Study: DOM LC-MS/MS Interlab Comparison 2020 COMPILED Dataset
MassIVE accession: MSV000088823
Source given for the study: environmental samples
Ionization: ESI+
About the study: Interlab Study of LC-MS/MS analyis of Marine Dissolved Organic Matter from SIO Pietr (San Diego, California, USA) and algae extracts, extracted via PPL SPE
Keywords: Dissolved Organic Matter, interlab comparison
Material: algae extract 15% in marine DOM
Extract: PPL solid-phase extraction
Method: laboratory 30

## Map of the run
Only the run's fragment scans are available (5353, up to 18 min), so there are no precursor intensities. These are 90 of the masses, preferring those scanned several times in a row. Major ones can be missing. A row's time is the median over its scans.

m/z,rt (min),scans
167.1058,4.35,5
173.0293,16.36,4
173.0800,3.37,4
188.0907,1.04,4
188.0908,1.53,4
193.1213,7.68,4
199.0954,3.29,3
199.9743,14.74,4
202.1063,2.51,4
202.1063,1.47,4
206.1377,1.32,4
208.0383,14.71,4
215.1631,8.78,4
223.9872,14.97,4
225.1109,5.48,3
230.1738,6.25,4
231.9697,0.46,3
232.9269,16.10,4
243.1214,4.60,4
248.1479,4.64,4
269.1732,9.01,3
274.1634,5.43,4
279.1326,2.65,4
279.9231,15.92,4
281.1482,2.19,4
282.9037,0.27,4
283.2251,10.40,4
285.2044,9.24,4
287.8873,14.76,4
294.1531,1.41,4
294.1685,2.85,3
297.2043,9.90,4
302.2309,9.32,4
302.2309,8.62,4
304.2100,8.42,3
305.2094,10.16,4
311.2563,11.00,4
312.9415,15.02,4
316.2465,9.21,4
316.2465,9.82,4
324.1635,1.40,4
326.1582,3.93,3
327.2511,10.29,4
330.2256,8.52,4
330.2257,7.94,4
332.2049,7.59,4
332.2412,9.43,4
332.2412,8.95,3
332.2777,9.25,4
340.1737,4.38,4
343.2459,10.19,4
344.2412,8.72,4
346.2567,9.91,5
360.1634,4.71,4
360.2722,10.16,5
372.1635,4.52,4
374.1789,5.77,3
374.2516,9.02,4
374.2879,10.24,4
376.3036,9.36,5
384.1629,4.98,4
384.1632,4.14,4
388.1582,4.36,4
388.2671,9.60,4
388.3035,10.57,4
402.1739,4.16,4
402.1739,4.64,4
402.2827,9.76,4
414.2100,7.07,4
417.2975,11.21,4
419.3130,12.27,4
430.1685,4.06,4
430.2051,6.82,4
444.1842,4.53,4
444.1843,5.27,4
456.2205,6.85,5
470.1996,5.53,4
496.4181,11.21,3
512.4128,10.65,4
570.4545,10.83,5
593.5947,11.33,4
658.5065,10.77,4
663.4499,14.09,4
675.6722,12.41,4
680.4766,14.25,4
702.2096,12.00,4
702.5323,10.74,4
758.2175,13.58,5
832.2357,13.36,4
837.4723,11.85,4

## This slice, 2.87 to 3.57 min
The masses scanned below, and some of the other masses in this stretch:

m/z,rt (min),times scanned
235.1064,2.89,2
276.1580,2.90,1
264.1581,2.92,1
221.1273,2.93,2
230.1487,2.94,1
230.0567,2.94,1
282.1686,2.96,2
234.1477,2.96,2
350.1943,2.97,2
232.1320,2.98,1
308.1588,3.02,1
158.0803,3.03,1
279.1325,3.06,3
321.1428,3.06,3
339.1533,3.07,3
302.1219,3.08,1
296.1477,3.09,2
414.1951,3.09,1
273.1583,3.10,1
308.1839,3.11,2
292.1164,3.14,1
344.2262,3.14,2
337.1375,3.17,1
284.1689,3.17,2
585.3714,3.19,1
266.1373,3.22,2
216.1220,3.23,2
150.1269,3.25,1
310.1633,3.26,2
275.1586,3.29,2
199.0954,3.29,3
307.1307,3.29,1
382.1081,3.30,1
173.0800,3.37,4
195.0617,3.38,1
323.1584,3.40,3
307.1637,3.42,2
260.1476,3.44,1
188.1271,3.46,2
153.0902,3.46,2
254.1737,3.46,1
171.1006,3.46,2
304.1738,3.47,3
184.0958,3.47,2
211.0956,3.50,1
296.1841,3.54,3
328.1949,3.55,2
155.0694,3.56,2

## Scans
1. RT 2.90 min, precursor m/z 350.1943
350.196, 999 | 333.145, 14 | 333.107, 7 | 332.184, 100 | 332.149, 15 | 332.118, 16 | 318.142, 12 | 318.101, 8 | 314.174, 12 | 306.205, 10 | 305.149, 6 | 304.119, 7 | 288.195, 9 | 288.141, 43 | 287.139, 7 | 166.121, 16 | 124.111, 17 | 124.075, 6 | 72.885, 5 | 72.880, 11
Best ion formula, uncertain: C19H28NO5+.
Peak formulas, by exact mass: 350.196 C19H28NO5+ (precursor); 332.184 C19H26NO4+ (H2O lost); 306.205 C18H28NO3+ (CO2 lost); 288.195 C18H26NO2+ (CH2O3 lost); 166.121 C10H16NO+; 124.111 C8H14N+; 124.075 C7H10NO+

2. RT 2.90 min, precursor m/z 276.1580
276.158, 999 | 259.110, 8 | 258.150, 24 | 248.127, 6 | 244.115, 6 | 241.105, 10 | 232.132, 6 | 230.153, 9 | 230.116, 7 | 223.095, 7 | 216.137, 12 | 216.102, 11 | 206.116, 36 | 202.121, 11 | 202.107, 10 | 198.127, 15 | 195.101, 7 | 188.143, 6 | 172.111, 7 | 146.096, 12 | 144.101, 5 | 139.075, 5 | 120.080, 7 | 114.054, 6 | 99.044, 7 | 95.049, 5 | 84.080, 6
C16H22NO3+; most likely C16H21NO3 as [M+H]+. No structure assigned.
Candidates for C16H21NO3 [M+H]+, with the chance of each: 0.13 Annotine, CC12CC34C5CCCN3CC=CC4(O)C1CC5OC2=O; 0.87 none of these
Peak formulas, by exact mass: 276.158 C16H22NO3+ (precursor); 248.127 C14H18NO3+ (C2H4 lost); 232.132 C14H18NO2+ (C2H4O lost); 230.153 C15H20NO+ (CH2O2 lost); 230.116 C14H16NO2+ (C2H6O lost); 216.137 C14H18NO+ (C2H4O2 lost); 206.116 C12H16NO2+ (C4H6O lost); 202.121 C13H16NO+ (C3H6O2 lost); 198.127 C14H16N+ (C2H6O3 lost); 195.101 C11H15O3+ (C5H7N lost); 188.143 C13H18N+ (C3H4O3 lost); 172.111 C12H14N+; 146.096 C10H12N+; 144.101 C7H14NO2+; 139.075 C8H11O2+; 120.080 C8H10N+; 114.054 C5H8NO2+; 99.044 C5H7O2+; 95.049 C6H7O+; 84.080 C5H10N+

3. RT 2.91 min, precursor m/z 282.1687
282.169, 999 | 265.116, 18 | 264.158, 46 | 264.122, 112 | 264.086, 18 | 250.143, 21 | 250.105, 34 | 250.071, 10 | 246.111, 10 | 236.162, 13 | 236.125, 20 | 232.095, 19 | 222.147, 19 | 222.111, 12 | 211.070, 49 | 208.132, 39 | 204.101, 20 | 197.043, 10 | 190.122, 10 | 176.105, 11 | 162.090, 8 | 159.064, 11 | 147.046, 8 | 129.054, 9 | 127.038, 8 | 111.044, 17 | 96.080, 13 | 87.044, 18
C15H24NO4+; most likely C15H23NO4 as [M+H]+. No structure assigned.

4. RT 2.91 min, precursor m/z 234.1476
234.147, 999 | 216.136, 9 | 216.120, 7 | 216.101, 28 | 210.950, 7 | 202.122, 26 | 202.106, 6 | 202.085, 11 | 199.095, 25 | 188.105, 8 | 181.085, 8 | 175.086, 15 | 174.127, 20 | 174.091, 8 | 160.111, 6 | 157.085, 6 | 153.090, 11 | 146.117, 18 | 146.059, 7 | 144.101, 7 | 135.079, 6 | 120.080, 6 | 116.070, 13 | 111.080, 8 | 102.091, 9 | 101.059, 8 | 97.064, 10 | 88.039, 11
Ion formula C14H20NO2+; adduct and structure open.
Peak formulas, by exact mass: 234.147 C14H20NO2+ (precursor); 216.136 C14H18NO+ (H2O lost); 202.122 C13H16NO+ (CH4O lost); 188.105 C12H14NO+ (C2H6O lost); 174.127 C12H16N+ (C2H4O2 lost); 174.091 C11H12NO+ (C3H8O lost); 160.111 C11H14N+ (C3H6O2 lost); 153.090 C9H13O2+ (C5H7N lost); 146.117 C7H16NO2+ (C7H4 lost); 146.059 C9H8NO+ (C5H12O lost); 144.101 C7H14NO2+ (C7H6 lost); 135.079 C9H11O+ (C5H9NO lost); 120.080 C8H10N+; 116.070 C5H10NO2+; 111.080 C7H11O+; 102.091 C5H12NO+; 101.059 C5H9O2+; 97.064 C6H9O+; 88.039 C3H6NO2+

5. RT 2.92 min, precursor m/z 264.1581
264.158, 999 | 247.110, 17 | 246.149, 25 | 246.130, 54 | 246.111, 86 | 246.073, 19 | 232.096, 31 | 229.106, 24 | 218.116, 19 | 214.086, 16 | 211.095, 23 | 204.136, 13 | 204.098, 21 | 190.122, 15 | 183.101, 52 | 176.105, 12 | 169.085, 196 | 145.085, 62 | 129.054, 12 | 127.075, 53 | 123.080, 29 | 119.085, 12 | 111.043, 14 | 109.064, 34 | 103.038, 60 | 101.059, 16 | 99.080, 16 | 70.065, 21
C15H22NO3+; most likely C15H21NO3 as [M+H]+. No structure assigned.
Peak formulas, by exact mass: 264.158 C15H22NO3+ (precursor); 218.116 C13H16NO2+ (C2H6O lost); 204.136 C13H18NO+ (C2H4O2 lost); 190.122 C12H16NO+ (C3H6O2 lost); 183.101 C10H15O3+ (C5H7N lost); 176.105 C11H14NO+ (C4H8O2 lost); 169.085 C9H13O3+ (C6H9N lost); 145.085 C7H13O3+; 129.054 C6H9O3+; 127.075 C7H11O2+; 123.080 C8H11O+; 119.085 C9H11+; 111.043 C6H7O2+; 109.064 C7H9O+; 103.038 C4H7O3+; 101.059 C5H9O2+; 99.080 C6H11O+; 70.065 C4H8N+

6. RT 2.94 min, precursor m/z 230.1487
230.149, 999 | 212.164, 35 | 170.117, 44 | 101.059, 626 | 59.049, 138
Best ion formula, uncertain: C10H20N3O3+.
Peak formulas, by exact mass: 230.149 C10H20N3O3+ (precursor); 170.117 C9H16NO2+ (CH4N2O lost); 101.059 C5H9O2+; 59.049 C3H7O+

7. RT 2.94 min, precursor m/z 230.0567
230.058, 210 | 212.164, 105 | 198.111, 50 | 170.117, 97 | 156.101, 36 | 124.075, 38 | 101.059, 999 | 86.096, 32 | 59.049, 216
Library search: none. Tentative formulas, best first: C9H13NO4P+ 0.20. Fragments with one fitting formula: 101.059 C5H9O2+, 59.049 C3H7O+.

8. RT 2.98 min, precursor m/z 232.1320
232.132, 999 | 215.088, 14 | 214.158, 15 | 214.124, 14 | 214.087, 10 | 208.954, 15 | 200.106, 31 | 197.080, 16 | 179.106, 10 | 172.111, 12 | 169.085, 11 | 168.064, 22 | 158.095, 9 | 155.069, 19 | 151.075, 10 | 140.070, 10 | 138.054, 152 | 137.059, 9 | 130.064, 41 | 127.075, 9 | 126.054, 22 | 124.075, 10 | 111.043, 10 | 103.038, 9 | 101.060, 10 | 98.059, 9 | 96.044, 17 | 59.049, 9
Ion formula C14H18NO2+; adduct and structure open.
Peak formulas, by exact mass: 232.132 C14H18NO2+ (precursor); 200.106 C13H14NO+ (CH4O lost); 179.106 C11H15O2+ (C3H3N lost); 172.111 C12H14N+ (C2H4O2 lost); 158.095 C11H12N+ (C3H6O2 lost); 151.075 C9H11O2+ (C5H7N lost); 140.070 C7H10NO2+ (C7H8 lost); 138.054 C7H8NO2+ (C7H10 lost); 137.059 C8H9O2+ (C6H9N lost); 130.064 C9H8N+; 127.075 C7H11O2+; 126.054 C6H8NO2+; 124.075 C7H10NO+; 111.043 C6H7O2+; 101.060 C5H9O2+; 98.059 C5H8NO+; 96.044 C5H6NO+; 59.049 C3H7O+

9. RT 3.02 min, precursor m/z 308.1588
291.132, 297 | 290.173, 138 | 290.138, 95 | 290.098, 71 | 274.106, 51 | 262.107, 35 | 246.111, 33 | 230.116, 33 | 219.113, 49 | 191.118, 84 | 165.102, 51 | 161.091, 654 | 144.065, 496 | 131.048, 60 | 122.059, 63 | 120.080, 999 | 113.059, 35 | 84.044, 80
C15H22N3O4+; most likely C15H21N3O4 as [M+H]+. No structure assigned. Class: Carboxylic acids and derivatives.
Peak formulas, by exact mass: 291.132 C15H19N2O4+ (NH3 lost); 191.118 C11H15N2O+; 165.102 C9H13N2O+; 161.091 C6H13N2O3+; 144.065 C6H10NO3+; 131.048 C9H7O+; 122.059 C7H8NO+; 120.080 C8H10N+; 84.044 C4H6NO+

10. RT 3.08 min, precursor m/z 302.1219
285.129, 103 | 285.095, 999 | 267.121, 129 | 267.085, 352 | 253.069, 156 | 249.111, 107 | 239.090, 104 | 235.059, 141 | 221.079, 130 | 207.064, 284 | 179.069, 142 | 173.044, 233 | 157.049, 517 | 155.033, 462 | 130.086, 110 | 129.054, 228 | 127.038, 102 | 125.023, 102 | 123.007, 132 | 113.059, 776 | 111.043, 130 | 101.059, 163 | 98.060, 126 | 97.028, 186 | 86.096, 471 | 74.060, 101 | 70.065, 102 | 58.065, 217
Ion formula C13H20NO7+; adduct and structure open.
Peak formulas, by exact mass: 285.095 C13H17O7+ (NH3 lost); 267.085 C13H15O6+ (H2O + NH3 lost); 253.069 C12H13O6+; 239.090 C12H15O5+ (CH5NO2 lost); 235.059 C12H11O5+; 221.079 C12H13O4+; 207.064 C11H11O4+; 179.069 C10H11O3+; 173.044 C7H9O5+; 157.049 C7H9O4+; 155.033 C7H7O4+; 129.054 C6H9O3+; 127.038 C6H7O3+; 125.023 C6H5O3+; 113.059 C6H9O2+; 111.043 C6H7O2+; 101.059 C5H9O2+; 97.028 C5H5O2+

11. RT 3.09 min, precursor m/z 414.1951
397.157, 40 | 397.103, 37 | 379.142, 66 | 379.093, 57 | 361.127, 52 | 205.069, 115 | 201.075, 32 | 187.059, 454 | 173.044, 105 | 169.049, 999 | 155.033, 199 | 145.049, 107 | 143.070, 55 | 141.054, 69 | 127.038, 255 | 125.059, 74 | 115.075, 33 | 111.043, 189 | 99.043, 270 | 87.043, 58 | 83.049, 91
C16H32NO11+; most likely C16H28O11 as [M+NH4]+. No structure assigned. Class: Organooxygen compounds.
Peak formulas, by exact mass: 205.069 C8H13O6+; 187.059 C8H11O5+; 173.044 C7H9O5+; 169.049 C8H9O4+; 155.033 C7H7O4+; 145.049 C6H9O4+; 143.070 C7H11O3+; 141.054 C7H9O3+; 127.038 C6H7O3+; 125.059 C7H9O2+; 111.043 C6H7O2+; 99.043 C5H7O2+; 87.043 C4H7O2+; 83.049 C5H7O+

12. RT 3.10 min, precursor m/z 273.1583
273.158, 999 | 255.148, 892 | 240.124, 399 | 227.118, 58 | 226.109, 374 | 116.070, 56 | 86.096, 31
C16H21N2O2+; most likely C16H20N2O2 as [M+H]+. No structure assigned.
Peak formulas, by exact mass: 273.158 C16H21N2O2+ (precursor); 255.148 C16H19N2O+ (H2O lost); 240.124 C15H16N2O+•; 226.109 C14H14N2O+•; 116.070 C5H10NO2+

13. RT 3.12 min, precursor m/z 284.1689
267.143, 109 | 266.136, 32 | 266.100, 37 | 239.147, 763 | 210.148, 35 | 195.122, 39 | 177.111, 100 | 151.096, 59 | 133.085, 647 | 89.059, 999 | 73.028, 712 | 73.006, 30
C11H26NO7+; most likely C11H22O7 as [M+NH4]+. No structure assigned.
Peak formulas, by exact mass: 239.147 C10H23O6+ (CH3NO lost); 177.111 C8H17O4+; 151.096 C6H15O4+; 133.085 C6H13O3+; 89.059 C4H9O2+; 73.028 C3H5O2+

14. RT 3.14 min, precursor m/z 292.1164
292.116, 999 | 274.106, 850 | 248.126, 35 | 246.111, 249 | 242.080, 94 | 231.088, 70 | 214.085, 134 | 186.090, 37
Ion formula C15H18NO5+; adduct and structure open.
Peak formulas, by exact mass: 292.116 C15H18NO5+ (precursor); 274.106 C15H16NO4+ (H2O lost); 248.126 C14H18NO3+ (CO2 lost); 246.111 C14H16NO3+ (CH2O2 lost); 242.080 C14H12NO3+; 214.085 C13H12NO2+ (C2H6O3 lost); 186.090 C12H12NO+

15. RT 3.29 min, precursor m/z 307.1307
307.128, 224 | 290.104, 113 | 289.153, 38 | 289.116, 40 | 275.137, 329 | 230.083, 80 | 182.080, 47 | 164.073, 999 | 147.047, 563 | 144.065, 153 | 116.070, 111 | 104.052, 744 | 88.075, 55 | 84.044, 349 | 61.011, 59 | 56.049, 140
C12H23N2O5S+; most likely C12H22N2O5S as [M+H]+. No structure assigned. Class: Carboxylic acids and derivatives.
Candidates for C12H22N2O5S [M+H]+, with the chance of each: 0.21 COC(=O)C(N)CCC(=O)NC(CCSC)C(=O)OC (in silico); 0.79 none of these
Peak formulas, by exact mass: 307.128 C12H23N2O5S+ (precursor); 290.104 C12H20NO5S+ (NH3 lost); 230.083 C10H16NO3S+ (C2H7NO2 lost); 182.080 C9H12NO3+; 164.073 C6H14NO2S+; 147.047 C6H11O2S+; 144.065 C6H10NO3+; 116.070 C5H10NO2+; 104.052 C4H10NS+; 88.075 C4H10NO+; 84.044 C4H6NO+; 61.011 C2H5S+; 56.049 C3H6N+

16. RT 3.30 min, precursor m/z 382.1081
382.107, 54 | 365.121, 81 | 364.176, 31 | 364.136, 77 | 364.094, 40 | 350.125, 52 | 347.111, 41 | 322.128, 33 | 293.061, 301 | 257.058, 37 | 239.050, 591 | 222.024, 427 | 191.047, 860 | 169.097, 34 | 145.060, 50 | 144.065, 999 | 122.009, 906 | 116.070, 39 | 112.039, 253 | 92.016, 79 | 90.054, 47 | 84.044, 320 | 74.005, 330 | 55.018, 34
C13H24N3O6S2+; most likely C13H23N3O6S2 as [M+H]+. No structure assigned. Class: Carboxylic acids and derivatives.
Peak formulas, by exact mass: 382.107 C13H24N3O6S2+ (precursor); 293.061 C10H17N2O4S2+ (C3H7NO2 lost); 239.050 C7H15N2O3S2+; 222.024 C7H12NO3S2+; 191.047 C6H11N2O3S+; 145.060 C5H9N2O3+; 144.065 C6H10NO3+; 112.039 C5H6NO2+; 92.016 C2H6NOS+; 90.054 C3H8NO2+; 84.044 C4H6NO+; 74.005 C2H4NS+

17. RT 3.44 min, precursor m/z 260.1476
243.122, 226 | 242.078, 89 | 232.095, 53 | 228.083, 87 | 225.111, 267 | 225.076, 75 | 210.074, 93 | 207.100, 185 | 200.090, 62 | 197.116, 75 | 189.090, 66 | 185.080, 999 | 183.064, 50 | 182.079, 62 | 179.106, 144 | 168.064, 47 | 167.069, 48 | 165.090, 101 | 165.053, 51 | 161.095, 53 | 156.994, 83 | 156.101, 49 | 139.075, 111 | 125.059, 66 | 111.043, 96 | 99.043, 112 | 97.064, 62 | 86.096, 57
Best ion formula, uncertain: C12H22NO5+.
Peak formulas, by exact mass: 243.122 C12H19O5+ (NH3 lost); 225.111 C12H17O4+ (H2O + NH3 lost); 207.100 C12H15O3+ (2 H2O + NH3 lost); 200.090 C9H14NO4+ (C3H8O lost); 197.116 C11H17O3+ (CH5NO2 lost); 189.090 C12H13O2+; 185.080 C9H13O4+ (C3H9NO lost); 183.064 C9H11O4+; 179.106 C11H15O2+; 167.069 C9H11O3+; 165.090 C10H13O2+; 165.053 C9H9O3+; 161.095 C11H13O+; 156.101 C8H14NO2+; 139.075 C8H11O2+; 125.059 C7H9O2+; 111.043 C6H7O2+; 99.043 C5H7O2+; 97.064 C6H9O+; 86.096 C5H12N+

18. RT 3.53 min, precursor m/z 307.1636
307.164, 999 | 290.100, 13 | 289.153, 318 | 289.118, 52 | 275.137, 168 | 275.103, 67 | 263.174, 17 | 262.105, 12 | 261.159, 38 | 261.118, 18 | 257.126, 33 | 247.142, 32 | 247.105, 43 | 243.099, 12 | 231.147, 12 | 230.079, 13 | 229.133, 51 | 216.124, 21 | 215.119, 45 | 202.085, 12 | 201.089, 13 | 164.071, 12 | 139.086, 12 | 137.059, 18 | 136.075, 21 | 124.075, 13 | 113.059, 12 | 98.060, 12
C16H23N2O4+; most likely C16H22N2O4 as [M+H]+. No structure assigned.
Peak formulas, by exact mass: 307.164 C16H23N2O4+ (precursor); 289.153 C16H21N2O3+ (H2O lost); 275.137 C15H19N2O3+ (CH4O lost); 263.174 C15H23N2O2+ (CO2 lost); 261.159 C15H21N2O2+ (CH2O2 lost); 257.126 C15H17N2O2+; 247.142 C14H19N2O2+ (C2H4O2 lost); 247.105 C13H15N2O3+ (C3H8O lost); 229.133 C14H17N2O+ (C2H6O3 lost); 201.089 C13H13O2+; 137.059 C8H9O2+; 136.075 C8H10NO+; 124.075 C7H10NO+

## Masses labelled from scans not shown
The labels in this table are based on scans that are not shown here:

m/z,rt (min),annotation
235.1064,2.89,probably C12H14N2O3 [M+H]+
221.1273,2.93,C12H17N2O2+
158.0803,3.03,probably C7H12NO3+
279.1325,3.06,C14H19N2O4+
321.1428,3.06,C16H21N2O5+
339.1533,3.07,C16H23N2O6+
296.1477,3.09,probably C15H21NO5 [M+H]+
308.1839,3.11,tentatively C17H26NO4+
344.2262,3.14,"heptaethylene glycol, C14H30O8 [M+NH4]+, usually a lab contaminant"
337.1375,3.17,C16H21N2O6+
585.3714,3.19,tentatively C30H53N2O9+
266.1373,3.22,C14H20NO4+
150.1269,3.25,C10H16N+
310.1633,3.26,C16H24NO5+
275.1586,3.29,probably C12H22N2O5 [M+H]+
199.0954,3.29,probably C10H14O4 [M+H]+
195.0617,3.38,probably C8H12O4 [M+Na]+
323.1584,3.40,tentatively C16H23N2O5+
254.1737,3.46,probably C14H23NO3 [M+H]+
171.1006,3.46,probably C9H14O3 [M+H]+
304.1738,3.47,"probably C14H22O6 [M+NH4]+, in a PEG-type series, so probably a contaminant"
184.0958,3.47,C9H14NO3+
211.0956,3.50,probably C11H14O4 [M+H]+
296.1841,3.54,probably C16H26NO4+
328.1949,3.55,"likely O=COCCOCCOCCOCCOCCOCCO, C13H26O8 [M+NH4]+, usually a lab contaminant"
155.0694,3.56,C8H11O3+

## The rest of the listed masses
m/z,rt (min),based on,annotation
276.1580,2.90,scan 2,probably C16H21NO3 [M+H]+
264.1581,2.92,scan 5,probably C15H21NO3 [M+H]+
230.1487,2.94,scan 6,tentatively C10H20N3O3+
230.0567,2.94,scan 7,unassigned
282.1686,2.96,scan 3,probably C15H23NO4 [M+H]+
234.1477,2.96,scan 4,C14H20NO2+
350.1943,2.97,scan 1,tentatively C19H28NO5+
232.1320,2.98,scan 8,C14H18NO2+
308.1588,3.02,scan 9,probably C15H21N3O4 [M+H]+
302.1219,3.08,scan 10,C13H20NO7+
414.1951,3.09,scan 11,probably C16H28O11 [M+NH4]+
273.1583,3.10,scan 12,probably C16H20N2O2 [M+H]+
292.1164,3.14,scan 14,C15H18NO5+
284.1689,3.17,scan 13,"probably C11H22O7 [M+NH4]+, in a PEG-type series, so probably a contaminant"
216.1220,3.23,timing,probably [M+NH4]+ of the molecule that gives 199.0954 (C10H14O4)
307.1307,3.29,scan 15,probably C12H22N2O5S [M+H]+
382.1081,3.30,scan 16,probably C13H23N3O6S2 [M+H]+
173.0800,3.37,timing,probably [M+H]+ of the molecule that gives 195.0617 (C8H12O4)
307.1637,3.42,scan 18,probably C16H22N2O4 [M+H]+
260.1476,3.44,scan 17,"tentatively C12H22NO5+, in a PEG-type series, so probably a contaminant"
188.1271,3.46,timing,probably [M+NH4]+ of the molecule that gives 171.1006 (C9H14O3)
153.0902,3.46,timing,probably [M+H-H2O]+ of the molecule that gives 171.1006 (C9H14O3)

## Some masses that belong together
- At 3.29 min, 2 masses probably come from one molecule, C10H14O4: 199.0954 [M+H]+ and 216.1220 [M+NH4]+.
- At 3.38 min, 2 masses probably come from one molecule, C8H12O4: 195.0617 [M+Na]+ and 173.0800 [M+H]+.
- At 3.46 min, 3 masses probably come from one molecule, C9H14O3: 171.1006 [M+H]+, 188.1271 [M+NH4]+ and 153.0902 [M+H-H2O]+.